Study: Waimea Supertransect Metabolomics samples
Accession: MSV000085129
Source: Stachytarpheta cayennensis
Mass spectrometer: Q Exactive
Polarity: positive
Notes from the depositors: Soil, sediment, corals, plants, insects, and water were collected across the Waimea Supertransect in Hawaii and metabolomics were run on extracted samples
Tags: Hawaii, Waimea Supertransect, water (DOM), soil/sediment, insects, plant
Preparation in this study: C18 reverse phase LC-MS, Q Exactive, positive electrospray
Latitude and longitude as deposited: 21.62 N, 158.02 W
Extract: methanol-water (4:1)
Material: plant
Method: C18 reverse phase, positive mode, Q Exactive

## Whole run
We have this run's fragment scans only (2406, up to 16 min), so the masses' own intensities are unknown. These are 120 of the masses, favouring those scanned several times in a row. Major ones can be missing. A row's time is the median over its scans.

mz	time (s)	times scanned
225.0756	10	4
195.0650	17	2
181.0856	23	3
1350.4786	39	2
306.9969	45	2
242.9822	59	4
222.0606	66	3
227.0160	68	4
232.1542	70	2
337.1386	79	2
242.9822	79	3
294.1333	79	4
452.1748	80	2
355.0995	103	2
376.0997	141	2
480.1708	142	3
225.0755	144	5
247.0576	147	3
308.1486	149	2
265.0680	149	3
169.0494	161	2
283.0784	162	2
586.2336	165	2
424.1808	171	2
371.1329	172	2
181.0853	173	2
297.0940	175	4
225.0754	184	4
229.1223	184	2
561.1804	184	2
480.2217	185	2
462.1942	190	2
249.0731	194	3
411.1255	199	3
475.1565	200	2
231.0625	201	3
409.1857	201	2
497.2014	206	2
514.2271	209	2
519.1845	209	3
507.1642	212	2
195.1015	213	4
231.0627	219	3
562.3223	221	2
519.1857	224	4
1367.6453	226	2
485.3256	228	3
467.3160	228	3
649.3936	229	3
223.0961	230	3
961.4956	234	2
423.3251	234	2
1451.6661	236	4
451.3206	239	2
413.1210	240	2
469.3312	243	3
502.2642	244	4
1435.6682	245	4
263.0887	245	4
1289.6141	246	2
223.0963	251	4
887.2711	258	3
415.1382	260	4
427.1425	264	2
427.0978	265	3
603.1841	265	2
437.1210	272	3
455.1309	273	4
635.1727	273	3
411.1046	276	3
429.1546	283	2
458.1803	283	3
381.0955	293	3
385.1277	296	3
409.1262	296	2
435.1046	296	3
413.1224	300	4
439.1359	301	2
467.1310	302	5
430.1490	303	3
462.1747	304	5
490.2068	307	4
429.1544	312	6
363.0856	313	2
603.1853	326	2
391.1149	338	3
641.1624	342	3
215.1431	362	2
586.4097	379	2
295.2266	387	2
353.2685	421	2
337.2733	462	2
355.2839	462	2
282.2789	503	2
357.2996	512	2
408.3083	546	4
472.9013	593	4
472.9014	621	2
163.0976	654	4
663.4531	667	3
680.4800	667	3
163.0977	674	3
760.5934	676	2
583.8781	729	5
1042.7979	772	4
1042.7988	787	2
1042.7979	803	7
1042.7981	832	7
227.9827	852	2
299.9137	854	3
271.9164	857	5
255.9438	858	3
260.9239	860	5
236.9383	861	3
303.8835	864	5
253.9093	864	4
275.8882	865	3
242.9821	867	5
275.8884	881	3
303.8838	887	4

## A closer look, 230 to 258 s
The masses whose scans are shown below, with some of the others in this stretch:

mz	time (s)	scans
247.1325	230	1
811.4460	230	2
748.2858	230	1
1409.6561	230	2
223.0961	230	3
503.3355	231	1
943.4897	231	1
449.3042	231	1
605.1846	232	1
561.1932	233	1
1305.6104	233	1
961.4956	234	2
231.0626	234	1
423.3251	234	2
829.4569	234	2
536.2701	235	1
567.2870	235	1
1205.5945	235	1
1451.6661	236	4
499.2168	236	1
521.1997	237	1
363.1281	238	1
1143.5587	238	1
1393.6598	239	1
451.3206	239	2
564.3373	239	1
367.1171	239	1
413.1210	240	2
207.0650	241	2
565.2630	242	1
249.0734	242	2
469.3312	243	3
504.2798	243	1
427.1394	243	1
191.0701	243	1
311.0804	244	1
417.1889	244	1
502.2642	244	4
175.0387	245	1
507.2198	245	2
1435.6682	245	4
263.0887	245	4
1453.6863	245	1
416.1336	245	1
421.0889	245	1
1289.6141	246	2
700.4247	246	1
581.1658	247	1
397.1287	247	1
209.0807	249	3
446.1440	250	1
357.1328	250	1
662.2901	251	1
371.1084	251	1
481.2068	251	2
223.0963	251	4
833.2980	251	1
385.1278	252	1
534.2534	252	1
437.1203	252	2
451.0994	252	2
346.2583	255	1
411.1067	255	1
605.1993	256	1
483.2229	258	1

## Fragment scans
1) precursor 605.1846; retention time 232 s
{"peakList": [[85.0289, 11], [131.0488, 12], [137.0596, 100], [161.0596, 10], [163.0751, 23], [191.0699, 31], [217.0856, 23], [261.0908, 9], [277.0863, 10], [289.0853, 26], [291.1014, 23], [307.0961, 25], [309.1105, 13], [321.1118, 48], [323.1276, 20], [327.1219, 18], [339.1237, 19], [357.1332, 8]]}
C29H33O14+; most likely C29H32O14 as [M+H]+. No structure assigned.
Peak assignments: 85.0289 = C4H5O2+; 131.0488 = C9H7O+; 137.0596 = C8H9O2+; 161.0596 = C10H9O2+; 163.0751 = C10H11O2+; 191.0699 = C11H11O3+; 217.0856 = C13H13O3+; 261.0908 = C18H13O2+; 277.0863 = C18H13O3+; 289.0853 = C19H13O3+; 291.1014 = C19H15O3+; 307.0961 = C19H15O4+; 321.1118 = C20H17O4+; 323.1276 = C20H19O4+; 339.1237 = C20H19O5+; 357.1332 = C20H21O6+

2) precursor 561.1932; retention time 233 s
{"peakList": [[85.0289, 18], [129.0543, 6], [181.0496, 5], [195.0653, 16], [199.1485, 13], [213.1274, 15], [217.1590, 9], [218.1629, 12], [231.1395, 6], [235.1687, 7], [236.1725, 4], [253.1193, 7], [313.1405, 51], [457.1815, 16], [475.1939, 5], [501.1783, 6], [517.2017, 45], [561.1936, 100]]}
C26H34NaO12+; most likely C26H34O12 as [M+Na]+. No structure assigned.
Peak assignments: 85.0289 = C4H5O2+; 129.0543 = C6H9O3+; 181.0496 = C9H9O4+; 195.0653 = C10H11O4+; 199.1485 = C15H19+; 213.1274 = C15H17O+; 217.1590 = C15H21O+; 235.1687 = C15H23O2+; 253.1193 = C15H18NaO2+; 313.1405 = C17H22NaO4+; 475.1939 = C23H32NaO9+ (loss of C3H2O3); 561.1936 = C26H34NaO12+ precursor

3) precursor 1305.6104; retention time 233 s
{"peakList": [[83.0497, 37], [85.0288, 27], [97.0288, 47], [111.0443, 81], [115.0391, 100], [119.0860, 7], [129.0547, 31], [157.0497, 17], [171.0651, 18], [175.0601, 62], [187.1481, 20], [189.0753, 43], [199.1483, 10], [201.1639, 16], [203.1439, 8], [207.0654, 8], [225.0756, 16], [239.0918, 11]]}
[M+H]+ of C62H96O29; a weak lead is CC(=O)OCC1(O)COC(OC2C(O)C(OC3C(OC(=O)C45CCC(C)(C)CC4C4=CCC6C7(C)CC(O)C(OC8OC(CO)C(O)C(O)C8O)C(C)(C(=O)O)C7CCC6(C)C4(C)CC5)OC(C)C(OC(C)=O)C3O)OC(C)C2OC2OCC(O)C(O)C2O)C1O or something close to it.
Peak assignments: 83.0497 = C5H7O+; 85.0288 = C4H5O2+; 97.0288 = C5H5O2+; 111.0443 = C6H7O2+; 115.0391 = C5H7O3+; 119.0860 = C9H11+; 129.0547 = C6H9O3+; 157.0497 = C7H9O4+; 171.0651 = C8H11O4+; 175.0601 = C7H11O5+; 187.1481 = C14H19+; 189.0753 = C8H13O5+; 199.1483 = C15H19+; 201.1639 = C15H21+; 203.1439 = C14H19O+; 207.0654 = C11H11O4+; 225.0756 = C11H13O5+; 239.0918 = C12H15O5+

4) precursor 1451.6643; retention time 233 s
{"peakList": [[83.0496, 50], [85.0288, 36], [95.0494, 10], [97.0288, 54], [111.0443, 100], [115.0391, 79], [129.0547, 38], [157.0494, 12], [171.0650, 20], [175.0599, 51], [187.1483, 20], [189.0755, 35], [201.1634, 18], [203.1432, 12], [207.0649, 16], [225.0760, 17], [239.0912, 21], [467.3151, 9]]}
Fragments with one fitting formula: 157.0494 C7H9O4+, 129.0547 C6H9O3+, 115.0391 C5H7O3+, 111.0443 C6H7O2+, 97.0288 C5H5O2+, 95.0494 C6H7O+, 85.0288 C4H5O2+, 83.0496 C5H7O+.

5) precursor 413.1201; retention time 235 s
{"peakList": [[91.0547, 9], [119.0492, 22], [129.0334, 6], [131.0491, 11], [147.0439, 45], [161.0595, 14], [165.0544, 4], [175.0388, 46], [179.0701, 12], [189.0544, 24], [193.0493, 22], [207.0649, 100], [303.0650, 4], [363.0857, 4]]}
Possibly a dimer of the ion at 207.0649. Formula candidates: C20H22NaO8+ 0.55. The first would be C20H22O8 as [M+Na]+. If C20H22NaO8+: peaks explained: 207.0649 C11H11O4+, 193.0493 C10H9O4+, 189.0544 C11H9O3+, 179.0701 C10H11O3+, 175.0388 C10H7O3+, 161.0595 C10H9O2+, 147.0439 C9H7O2+, 131.0491 C9H7O+, 129.0334 C9H5O+, 119.0492 C8H7O+, 91.0547 C7H7+.

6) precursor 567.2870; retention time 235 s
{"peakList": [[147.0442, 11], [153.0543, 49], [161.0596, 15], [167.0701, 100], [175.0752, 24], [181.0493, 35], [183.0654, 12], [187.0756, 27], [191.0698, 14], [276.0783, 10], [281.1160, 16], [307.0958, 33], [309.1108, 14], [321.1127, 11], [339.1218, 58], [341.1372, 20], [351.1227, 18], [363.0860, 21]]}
Fragments with one fitting formula: 153.0543 C8H9O3+.

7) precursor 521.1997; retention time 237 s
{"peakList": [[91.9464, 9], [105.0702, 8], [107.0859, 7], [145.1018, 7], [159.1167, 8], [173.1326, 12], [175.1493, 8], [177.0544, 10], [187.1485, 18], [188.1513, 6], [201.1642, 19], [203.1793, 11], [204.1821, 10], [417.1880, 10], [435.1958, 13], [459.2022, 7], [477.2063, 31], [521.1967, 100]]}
C24H34NaO11+; most likely C24H34O11 as [M+Na]+. No structure assigned. This ion alone may not settle the call.
Peak assignments: 105.0702 = C8H9+; 107.0859 = C8H11+; 145.1018 = C11H13+; 159.1167 = C12H15+; 173.1326 = C13H17+; 177.0544 = C10H9O3+; 187.1485 = C14H19+; 201.1642 = C15H21+; 203.1793 = C15H23+; 417.1880 = C21H30NaO7+; 521.1967 = C24H34NaO11+ precursor

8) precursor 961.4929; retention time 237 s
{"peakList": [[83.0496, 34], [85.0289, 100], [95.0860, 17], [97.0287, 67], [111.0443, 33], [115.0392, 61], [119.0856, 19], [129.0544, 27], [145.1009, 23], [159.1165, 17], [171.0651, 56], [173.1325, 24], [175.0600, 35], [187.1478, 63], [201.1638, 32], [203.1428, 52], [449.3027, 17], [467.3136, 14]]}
Fragments with one fitting formula: 173.1325 C13H17+, 159.1165 C12H15+, 145.1009 C11H13+, 129.0544 C6H9O3+, 119.0856 C9H11+, 115.0392 C5H7O3+, 111.0443 C6H7O2+, 97.0287 C5H5O2+, 95.0860 C7H11+, 85.0289 C4H5O2+, 83.0496 C5H7O+.

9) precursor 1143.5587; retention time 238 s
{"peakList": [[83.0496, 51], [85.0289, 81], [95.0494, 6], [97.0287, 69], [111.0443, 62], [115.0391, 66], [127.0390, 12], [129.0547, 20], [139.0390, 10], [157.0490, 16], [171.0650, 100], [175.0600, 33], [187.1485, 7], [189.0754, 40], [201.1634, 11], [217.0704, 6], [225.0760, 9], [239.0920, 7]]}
Ion formula probably C56H87O24+.
Peak assignments: 83.0496 = C5H7O+; 85.0289 = C4H5O2+; 95.0494 = C6H7O+; 97.0287 = C5H5O2+; 111.0443 = C6H7O2+; 115.0391 = C5H7O3+; 127.0390 = C6H7O3+; 129.0547 = C6H9O3+; 139.0390 = C7H7O3+; 157.0490 = C7H9O4+; 171.0650 = C8H11O4+; 175.0600 = C7H11O5+; 187.1485 = C14H19+; 189.0754 = C8H13O5+; 201.1634 = C15H21+; 217.0704 = C9H13O6+; 225.0760 = C11H13O5+; 239.0920 = C12H15O5+

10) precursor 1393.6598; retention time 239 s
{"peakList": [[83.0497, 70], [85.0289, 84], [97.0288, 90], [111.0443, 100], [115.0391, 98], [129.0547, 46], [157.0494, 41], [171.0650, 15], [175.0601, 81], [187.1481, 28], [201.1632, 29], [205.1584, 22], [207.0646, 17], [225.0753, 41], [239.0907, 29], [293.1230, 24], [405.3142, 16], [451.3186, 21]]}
Ion formula probably C66H105O31+.
Peak assignments: 83.0497 = C5H7O+; 85.0289 = C4H5O2+; 97.0288 = C5H5O2+; 111.0443 = C6H7O2+; 115.0391 = C5H7O3+; 129.0547 = C6H9O3+; 157.0494 = C7H9O4+; 171.0650 = C8H11O4+; 175.0601 = C7H11O5+; 187.1481 = C14H19+; 201.1632 = C15H21+; 205.1584 = C14H21O+; 207.0646 = C11H11O4+; 225.0753 = C11H13O5+; 239.0907 = C12H15O5+; 293.1230 = C12H21O8+; 405.3142 = C29H41O+

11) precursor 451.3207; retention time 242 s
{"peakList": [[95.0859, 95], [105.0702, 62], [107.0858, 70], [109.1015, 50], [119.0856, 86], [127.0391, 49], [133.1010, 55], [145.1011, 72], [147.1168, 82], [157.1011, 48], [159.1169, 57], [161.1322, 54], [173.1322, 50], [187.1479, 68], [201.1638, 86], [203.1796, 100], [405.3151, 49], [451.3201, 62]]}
Ion formula C30H43O3+; adduct and structure open.
Peak assignments: 95.0859 = C7H11+; 105.0702 = C8H9+; 107.0858 = C8H11+; 109.1015 = C8H13+; 119.0856 = C9H11+; 127.0391 = C6H7O3+; 133.1010 = C10H13+; 145.1011 = C11H13+; 147.1168 = C11H15+; 157.1011 = C12H13+; 159.1169 = C12H15+; 161.1322 = C12H17+; 173.1322 = C13H17+; 187.1479 = C14H19+; 201.1638 = C15H21+; 203.1796 = C15H23+; 405.3151 = C29H41O+ (loss of CH2O2); 451.3201 = C30H43O3+ precursor

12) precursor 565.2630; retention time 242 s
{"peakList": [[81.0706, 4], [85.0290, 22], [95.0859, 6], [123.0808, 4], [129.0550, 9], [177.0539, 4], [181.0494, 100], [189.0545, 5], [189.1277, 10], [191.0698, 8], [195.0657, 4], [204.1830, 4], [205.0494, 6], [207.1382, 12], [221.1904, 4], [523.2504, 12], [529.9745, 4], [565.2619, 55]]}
Formula candidates: C29H41O11+ 0.56. The first would be C29H40O11 as [M+H]+. If C29H41O11+: fragment formulas: 221.1904 C15H25O+, 207.1382 C13H19O2+, 205.0494 C11H9O4+, 195.0657 C10H11O4+, 191.0698 C11H11O3+, 189.1277 C13H17O+, 189.0545 C11H9O3+, 181.0494 C9H9O4+, 129.0550 C6H9O3+, 123.0808 C8H11O+, 95.0859 C7H11+, 85.0290 C4H5O2+, 81.0706 C6H9+.

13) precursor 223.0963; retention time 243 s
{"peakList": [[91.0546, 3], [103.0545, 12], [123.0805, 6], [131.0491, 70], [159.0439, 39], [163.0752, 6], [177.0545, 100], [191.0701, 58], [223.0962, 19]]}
Ion formula C12H15O4+; adduct and structure open.
Peak assignments: 103.0545 = C8H7+; 123.0805 = C8H11O+; 131.0491 = C9H7O+ (loss of C3H8O3); 159.0439 = C10H7O2+; 163.0752 = C10H11O2+ (loss of C2H4O2); 177.0545 = C10H9O3+ (loss of C2H6O); 191.0701 = C11H11O3+ (loss of CH4O); 223.0962 = C12H15O4+ precursor

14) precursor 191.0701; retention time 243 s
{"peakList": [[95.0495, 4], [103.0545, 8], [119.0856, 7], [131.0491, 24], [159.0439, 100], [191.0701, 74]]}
Ion formula C11H11O3+; adduct and structure open.
Peak assignments: 103.0545 = C8H7+ (loss of C3H4O3); 119.0856 = C9H11+ (loss of C2O3); 131.0491 = C9H7O+ (loss of C2H4O2); 159.0439 = C10H7O2+ (loss of CH4O); 191.0701 = C11H11O3+ precursor

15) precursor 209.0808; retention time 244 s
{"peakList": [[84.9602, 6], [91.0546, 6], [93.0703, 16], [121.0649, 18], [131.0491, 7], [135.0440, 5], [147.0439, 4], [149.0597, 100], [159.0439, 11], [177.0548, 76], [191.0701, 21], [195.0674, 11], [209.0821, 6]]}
Ion formula C11H13O4+; adduct and structure open.
Peak assignments: 91.0546 = C7H7+; 93.0703 = C7H9+; 121.0649 = C8H9O+ (loss of C3H4O3); 131.0491 = C9H7O+ (loss of C2H6O3); 135.0440 = C8H7O2+ (loss of C3H6O2); 149.0597 = C9H9O2+ (loss of C2H4O2); 159.0439 = C10H7O2+; 177.0548 = C10H9O3+ (loss of CH4O); 191.0701 = C11H11O3+ (loss of H2O); 209.0821 = C11H13O4+ precursor

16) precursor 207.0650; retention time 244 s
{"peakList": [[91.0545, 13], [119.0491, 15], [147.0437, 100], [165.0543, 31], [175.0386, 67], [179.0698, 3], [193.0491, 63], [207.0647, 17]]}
Ion formula C11H11O4+; adduct and structure open. May be an in-source fragment.
Peak assignments: 91.0545 = C7H7+; 119.0491 = C8H7O+ (loss of C3H4O3); 147.0437 = C9H7O2+ (loss of C2H4O2); 165.0543 = C9H9O3+ (loss of C2H2O); 175.0386 = C10H7O3+ (loss of CH4O); 193.0491 = C10H9O4+ (loss of CH2); 207.0647 = C11H11O4+ precursor

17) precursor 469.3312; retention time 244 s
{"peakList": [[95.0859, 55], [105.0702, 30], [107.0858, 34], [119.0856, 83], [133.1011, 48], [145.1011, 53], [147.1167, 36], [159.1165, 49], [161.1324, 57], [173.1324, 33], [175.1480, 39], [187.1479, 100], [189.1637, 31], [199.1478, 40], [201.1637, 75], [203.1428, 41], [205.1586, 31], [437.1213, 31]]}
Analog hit: Asiatic Acid | CC1CCC2(C(=O)O)CCC3(C)C(=CCC4C5(C)CC(O)C(O)C(C)(CO)C5CCC43C)C2C1C | [M+H-H2O]+ | delta -2.0157 | -H2. (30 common, 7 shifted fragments) Ion formula C30H45O4+. The formula is firmer than the structure.
Peak assignments: 95.0859 = C7H11+; 105.0702 = C8H9+; 107.0858 = C8H11+; 119.0856 = C9H11+; 133.1011 = C10H13+; 145.1011 = C11H13+; 147.1167 = C11H15+; 159.1165 = C12H15+; 161.1324 = C12H17+; 173.1324 = C13H17+; 175.1480 = C13H19+; 187.1479 = C14H19+; 189.1637 = C14H21+; 199.1478 = C15H19+; 201.1637 = C15H21+; 203.1428 = C14H19O+; 205.1586 = C14H21O+

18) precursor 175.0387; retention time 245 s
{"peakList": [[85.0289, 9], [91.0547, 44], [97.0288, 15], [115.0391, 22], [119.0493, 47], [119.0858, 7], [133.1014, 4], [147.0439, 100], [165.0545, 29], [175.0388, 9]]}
Ion formula C10H7O3+; adduct and structure open.
Peak assignments: 91.0547 = C7H7+ (loss of C3O3); 119.0493 = C8H7O+ (loss of C2O2); 147.0439 = C9H7O2+ (loss of CO); 175.0388 = C10H7O3+ precursor

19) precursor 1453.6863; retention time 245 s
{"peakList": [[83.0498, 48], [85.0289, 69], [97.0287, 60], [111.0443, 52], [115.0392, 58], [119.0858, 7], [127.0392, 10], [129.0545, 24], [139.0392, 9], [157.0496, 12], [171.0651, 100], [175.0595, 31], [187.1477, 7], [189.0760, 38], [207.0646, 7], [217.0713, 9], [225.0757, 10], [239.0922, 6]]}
Fragments with one fitting formula: 157.0496 C7H9O4+, 139.0392 C7H7O3+, 129.0545 C6H9O3+, 127.0392 C6H7O3+, 119.0858 C9H11+, 115.0392 C5H7O3+, 111.0443 C6H7O2+, 97.0287 C5H5O2+, 85.0289 C4H5O2+.

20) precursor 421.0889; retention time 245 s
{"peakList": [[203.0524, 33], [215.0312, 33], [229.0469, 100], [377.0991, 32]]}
C21H18NaO8+; most likely C21H18O8 as [M+Na]+. No structure assigned. This ion alone may not settle the call.
Peak assignments: 215.0312 = C10H8NaO4+; 229.0469 = C11H10NaO4+; 377.0991 = C20H18NaO6+ (loss of CO2)

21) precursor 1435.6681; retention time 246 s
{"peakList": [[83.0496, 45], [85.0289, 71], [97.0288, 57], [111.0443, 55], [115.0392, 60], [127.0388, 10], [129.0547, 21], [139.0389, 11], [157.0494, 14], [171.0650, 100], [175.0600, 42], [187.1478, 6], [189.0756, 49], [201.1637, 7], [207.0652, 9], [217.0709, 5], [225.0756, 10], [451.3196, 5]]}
Fragments with one fitting formula: 139.0389 C7H7O3+, 129.0547 C6H9O3+, 127.0388 C6H7O3+, 115.0392 C5H7O3+, 111.0443 C6H7O2+, 97.0288 C5H5O2+, 85.0289 C4H5O2+, 83.0496 C5H7O+.

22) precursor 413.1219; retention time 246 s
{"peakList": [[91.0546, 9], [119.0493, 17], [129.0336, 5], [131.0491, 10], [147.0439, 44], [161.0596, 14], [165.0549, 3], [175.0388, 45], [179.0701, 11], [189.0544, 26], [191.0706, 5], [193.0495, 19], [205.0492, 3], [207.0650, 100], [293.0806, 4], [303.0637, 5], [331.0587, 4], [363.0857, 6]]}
Ion formula C22H21O8+; adduct and structure open.
Peak assignments: 91.0546 = C7H7+; 119.0493 = C8H7O+; 129.0336 = C9H5O+; 131.0491 = C9H7O+; 147.0439 = C9H7O2+; 161.0596 = C10H9O2+; 175.0388 = C10H7O3+; 179.0701 = C10H11O3+; 189.0544 = C11H9O3+; 191.0706 = C11H11O3+; 193.0495 = C10H9O4+; 207.0650 = C11H11O4+; 363.0857 = C21H15O6+

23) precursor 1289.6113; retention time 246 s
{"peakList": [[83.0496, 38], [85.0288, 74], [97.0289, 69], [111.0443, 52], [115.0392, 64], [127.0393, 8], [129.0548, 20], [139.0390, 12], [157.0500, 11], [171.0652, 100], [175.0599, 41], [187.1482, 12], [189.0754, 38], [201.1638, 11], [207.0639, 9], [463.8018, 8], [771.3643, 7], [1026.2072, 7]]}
Ion formula C62H97O28+; adduct and structure open.
Peak assignments: 83.0496 = C5H7O+; 85.0288 = C4H5O2+; 97.0289 = C5H5O2+; 111.0443 = C6H7O2+; 115.0392 = C5H7O3+; 127.0393 = C6H7O3+; 129.0548 = C6H9O3+; 139.0390 = C7H7O3+; 157.0500 = C7H9O4+; 171.0652 = C8H11O4+; 175.0599 = C7H11O5+; 187.1482 = C14H19+; 189.0754 = C8H13O5+; 201.1638 = C15H21+; 771.3643 = C34H59O19+

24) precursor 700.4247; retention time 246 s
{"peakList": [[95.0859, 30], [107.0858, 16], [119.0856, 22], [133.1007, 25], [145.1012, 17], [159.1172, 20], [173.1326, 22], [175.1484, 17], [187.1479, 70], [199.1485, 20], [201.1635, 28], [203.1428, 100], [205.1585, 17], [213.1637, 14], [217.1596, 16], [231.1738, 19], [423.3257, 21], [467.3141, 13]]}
[M+NH4]+ of C36H58O12; probably CC1(C)CCC2(C(=O)OC3OC(CO)C(O)C(O)C3O)CCC3(C)C(=CCC4C5(C)CC(O)C(O)C(CO)(CO)C5CCC43C)C2C1O or a near isomer.
Peak assignments: 95.0859 = C7H11+; 107.0858 = C8H11+; 119.0856 = C9H11+; 133.1007 = C10H13+; 145.1012 = C11H13+; 159.1172 = C12H15+; 173.1326 = C13H17+; 175.1484 = C13H19+; 187.1479 = C14H19+; 199.1485 = C15H19+; 201.1635 = C15H21+; 203.1428 = C14H19O+; 205.1585 = C14H21O+; 213.1637 = C16H21+; 217.1596 = C15H21O+; 231.1738 = C16H23O+

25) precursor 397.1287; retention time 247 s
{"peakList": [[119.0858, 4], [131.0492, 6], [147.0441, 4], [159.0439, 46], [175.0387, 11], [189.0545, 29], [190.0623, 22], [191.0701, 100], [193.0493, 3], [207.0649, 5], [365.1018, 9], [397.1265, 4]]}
Ion formula C22H21O7+; adduct and structure open.
Peak assignments: 119.0858 = C9H11+; 131.0492 = C9H7O+; 159.0439 = C10H7O2+; 175.0387 = C10H7O3+; 189.0545 = C11H9O3+; 190.0623 = C11H10O3+•; 191.0701 = C11H11O3+; 207.0649 = C11H11O4+; 365.1018 = C21H17O6+ (loss of CH4O); 397.1265 = C22H21O7+ precursor

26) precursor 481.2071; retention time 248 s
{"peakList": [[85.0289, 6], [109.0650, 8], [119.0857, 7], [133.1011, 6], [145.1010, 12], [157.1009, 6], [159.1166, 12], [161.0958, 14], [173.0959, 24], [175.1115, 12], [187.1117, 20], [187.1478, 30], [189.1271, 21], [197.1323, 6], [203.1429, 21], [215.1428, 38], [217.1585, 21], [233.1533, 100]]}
Ion formula C24H33O10+; adduct and structure open. Likely class: Prenol lipids.
Peak assignments: 85.0289 = C4H5O2+; 109.0650 = C7H9O+; 119.0857 = C9H11+; 133.1011 = C10H13+; 145.1010 = C11H13+; 157.1009 = C12H13+; 159.1166 = C12H15+; 161.0958 = C11H13O+; 173.0959 = C12H13O+; 175.1115 = C12H15O+; 187.1117 = C13H15O+; 187.1478 = C14H19+; 189.1271 = C13H17O+; 197.1323 = C15H17+; 203.1429 = C14H19O+; 215.1428 = C15H19O+; 217.1585 = C15H21O+; 233.1533 = C15H21O2+

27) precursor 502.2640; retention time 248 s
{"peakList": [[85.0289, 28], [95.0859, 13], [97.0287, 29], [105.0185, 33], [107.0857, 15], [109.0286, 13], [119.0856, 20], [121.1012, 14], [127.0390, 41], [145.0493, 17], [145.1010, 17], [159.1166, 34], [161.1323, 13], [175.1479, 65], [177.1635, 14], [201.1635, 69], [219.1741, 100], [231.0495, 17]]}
C24H40NO10+; most likely C24H36O10 as [M+NH4]+. No structure assigned. Likely class: Prenol lipids.
Peak assignments: 85.0289 = C4H5O2+; 95.0859 = C7H11+; 97.0287 = C5H5O2+; 105.0185 = C3H5O4+; 107.0857 = C8H11+; 109.0286 = C6H5O2+; 119.0856 = C9H11+; 121.1012 = C9H13+; 127.0390 = C6H7O3+; 145.0493 = C6H9O4+; 145.1010 = C11H13+; 159.1166 = C12H15+; 161.1323 = C12H17+; 175.1479 = C13H19+; 177.1635 = C13H21+; 201.1635 = C15H21+; 219.1741 = C15H23O+; 231.0495 = C9H11O7+

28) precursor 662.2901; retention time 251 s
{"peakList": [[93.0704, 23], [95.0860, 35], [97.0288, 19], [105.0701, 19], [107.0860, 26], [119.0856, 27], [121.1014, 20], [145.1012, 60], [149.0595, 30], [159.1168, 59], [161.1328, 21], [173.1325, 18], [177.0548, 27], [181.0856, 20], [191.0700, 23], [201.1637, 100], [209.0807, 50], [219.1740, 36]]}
Fragments with one fitting formula: 173.1325 C13H17+, 161.1328 C12H17+, 159.1168 C12H15+, 145.1012 C11H13+, 121.1014 C9H13+, 119.0856 C9H11+, 107.0860 C8H11+, 105.0701 C8H9+, 97.0288 C5H5O2+, 95.0860 C7H11+, 93.0704 C7H9+.

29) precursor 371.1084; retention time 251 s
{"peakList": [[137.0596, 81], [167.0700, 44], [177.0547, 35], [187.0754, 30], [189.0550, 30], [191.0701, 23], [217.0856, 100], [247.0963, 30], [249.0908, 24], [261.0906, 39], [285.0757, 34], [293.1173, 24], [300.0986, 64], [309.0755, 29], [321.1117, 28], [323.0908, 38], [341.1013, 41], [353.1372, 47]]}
No confident match or formula.

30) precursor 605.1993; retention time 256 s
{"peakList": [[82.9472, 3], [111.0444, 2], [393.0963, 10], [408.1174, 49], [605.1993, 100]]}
C31H34NaO11+; most likely C31H34O11 as [M+Na]+. No structure assigned.
Possible structures for C31H34O11 [M+Na]+ (probability): 0.47 buddlenol A, COc1cc(C(O)C(CO)Oc2c(OC)cc(C3Oc4c(OC)cc(C=CC=O)cc4C3CO)cc2OC)ccc1O; 0.53 something else
Peak assignments: 111.0444 = C6H7O2+; 393.0963 = C22H17O7+; 408.1174 = C21H21NaO7+•; 605.1993 = C31H34NaO11+ precursor

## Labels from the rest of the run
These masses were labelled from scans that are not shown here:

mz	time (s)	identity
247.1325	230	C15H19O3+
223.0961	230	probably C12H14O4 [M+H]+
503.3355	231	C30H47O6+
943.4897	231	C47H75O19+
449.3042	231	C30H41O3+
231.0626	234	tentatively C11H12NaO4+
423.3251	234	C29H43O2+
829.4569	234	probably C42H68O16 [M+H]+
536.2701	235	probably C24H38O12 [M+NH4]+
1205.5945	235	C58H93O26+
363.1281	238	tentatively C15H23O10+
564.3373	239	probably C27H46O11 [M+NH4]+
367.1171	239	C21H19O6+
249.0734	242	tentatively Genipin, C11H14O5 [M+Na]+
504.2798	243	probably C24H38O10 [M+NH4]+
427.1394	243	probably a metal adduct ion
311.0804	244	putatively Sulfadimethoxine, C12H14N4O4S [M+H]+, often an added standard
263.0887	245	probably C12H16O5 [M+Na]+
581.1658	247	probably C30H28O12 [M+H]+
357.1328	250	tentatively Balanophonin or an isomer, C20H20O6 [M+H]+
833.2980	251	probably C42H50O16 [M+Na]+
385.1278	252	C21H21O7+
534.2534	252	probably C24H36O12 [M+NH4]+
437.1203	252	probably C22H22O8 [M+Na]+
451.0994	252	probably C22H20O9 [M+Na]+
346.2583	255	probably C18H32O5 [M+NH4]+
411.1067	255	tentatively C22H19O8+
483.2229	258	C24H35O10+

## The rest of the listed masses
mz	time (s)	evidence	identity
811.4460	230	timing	probably [M+H-H2O]+ of the molecule that gives 829.4569 (C42H68O16)
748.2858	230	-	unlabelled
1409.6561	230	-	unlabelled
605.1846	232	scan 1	probably C29H32O14 [M+H]+
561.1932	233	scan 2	probably C26H34O12 [M+Na]+
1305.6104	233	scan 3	tentatively CC(=O)OCC1(O)COC(OC2C(O)C(OC3C(OC(=O)C45CCC(C)(C)CC4C4=CCC6C7(C)CC(O)C(OC8OC(CO)C(O)C(O)C8O)C(C)(C(=O)O)C7CCC6(C)C4(C)CC5)OC(C)C(OC(C)=O)C3O)OC(C)C2OC2OCC(O)C(O)C2O)C1O or an isomer, C62H96O29 [M+H]+
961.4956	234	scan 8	unlabelled
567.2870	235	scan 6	unlabelled
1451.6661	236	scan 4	unlabelled
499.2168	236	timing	probably [M+H]+ of the molecule that gives 521.1997 (C24H34O11)
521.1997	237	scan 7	probably C24H34O11 [M+Na]+
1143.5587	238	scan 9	tentatively C56H87O24+
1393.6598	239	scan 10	tentatively C66H105O31+
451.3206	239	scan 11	C30H43O3+
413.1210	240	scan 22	C22H21O8+
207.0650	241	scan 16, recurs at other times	C11H11O4+ (perhaps background, or a peak's tail)
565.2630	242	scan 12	unlabelled
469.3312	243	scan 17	C30H45O4+
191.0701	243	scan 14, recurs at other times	C11H11O3+ (perhaps background, or a peak's tail)
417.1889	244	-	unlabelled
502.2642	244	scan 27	probably C24H36O10 [M+NH4]+
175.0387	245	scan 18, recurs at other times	C10H7O3+ (perhaps background, or a peak's tail)
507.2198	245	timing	probably [M+Na]+ of the molecule that gives 502.2642 (C24H36O10)
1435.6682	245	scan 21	unlabelled
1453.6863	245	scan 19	unlabelled
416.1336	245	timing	probably [M+NH4]+ of the molecule that gives 421.0889 (C21H18O8)
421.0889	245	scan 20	probably C21H18O8 [M+Na]+
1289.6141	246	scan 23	C62H97O28+
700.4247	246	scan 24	likely CC1(C)CCC2(C(=O)OC3OC(CO)C(O)C(O)C3O)CCC3(C)C(=CCC4C5(C)CC(O)C(O)C(CO)(CO)C5CCC43C)C2C1O or an isomer, C36H58O12 [M+NH4]+
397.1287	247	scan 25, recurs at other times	C22H21O7+ (perhaps background, or a peak's tail)
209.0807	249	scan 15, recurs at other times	C11H13O4+ (perhaps background, or a peak's tail)
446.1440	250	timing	probably [M+NH4]+ of the molecule that gives 451.0994 (C22H20O9)
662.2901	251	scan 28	unlabelled
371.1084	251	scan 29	unlabelled
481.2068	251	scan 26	C24H33O10+
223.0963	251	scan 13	C12H15O4+
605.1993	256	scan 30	probably C31H34O11 [M+Na]+

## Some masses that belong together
- At 234 s, 2 masses probably come from one molecule, C42H68O16: 829.4569 [M+H]+ and 811.4460 [M+H-H2O]+.
- At 237 s, 2 masses probably come from one molecule, C24H34O11: 521.1997 [M+Na]+ and 499.2168 [M+H]+.
- At 244 s, 2 masses probably come from one molecule, C24H36O10: 502.2642 [M+NH4]+ and 507.2198 [M+Na]+.
- At 245 s, 2 masses probably come from one molecule, C21H18O8: 421.0889 [M+Na]+ and 416.1336 [M+NH4]+.
- At 252 s, 2 masses probably come from one molecule, C22H20O9: 451.0994 [M+Na]+ and 446.1440 [M+NH4]+.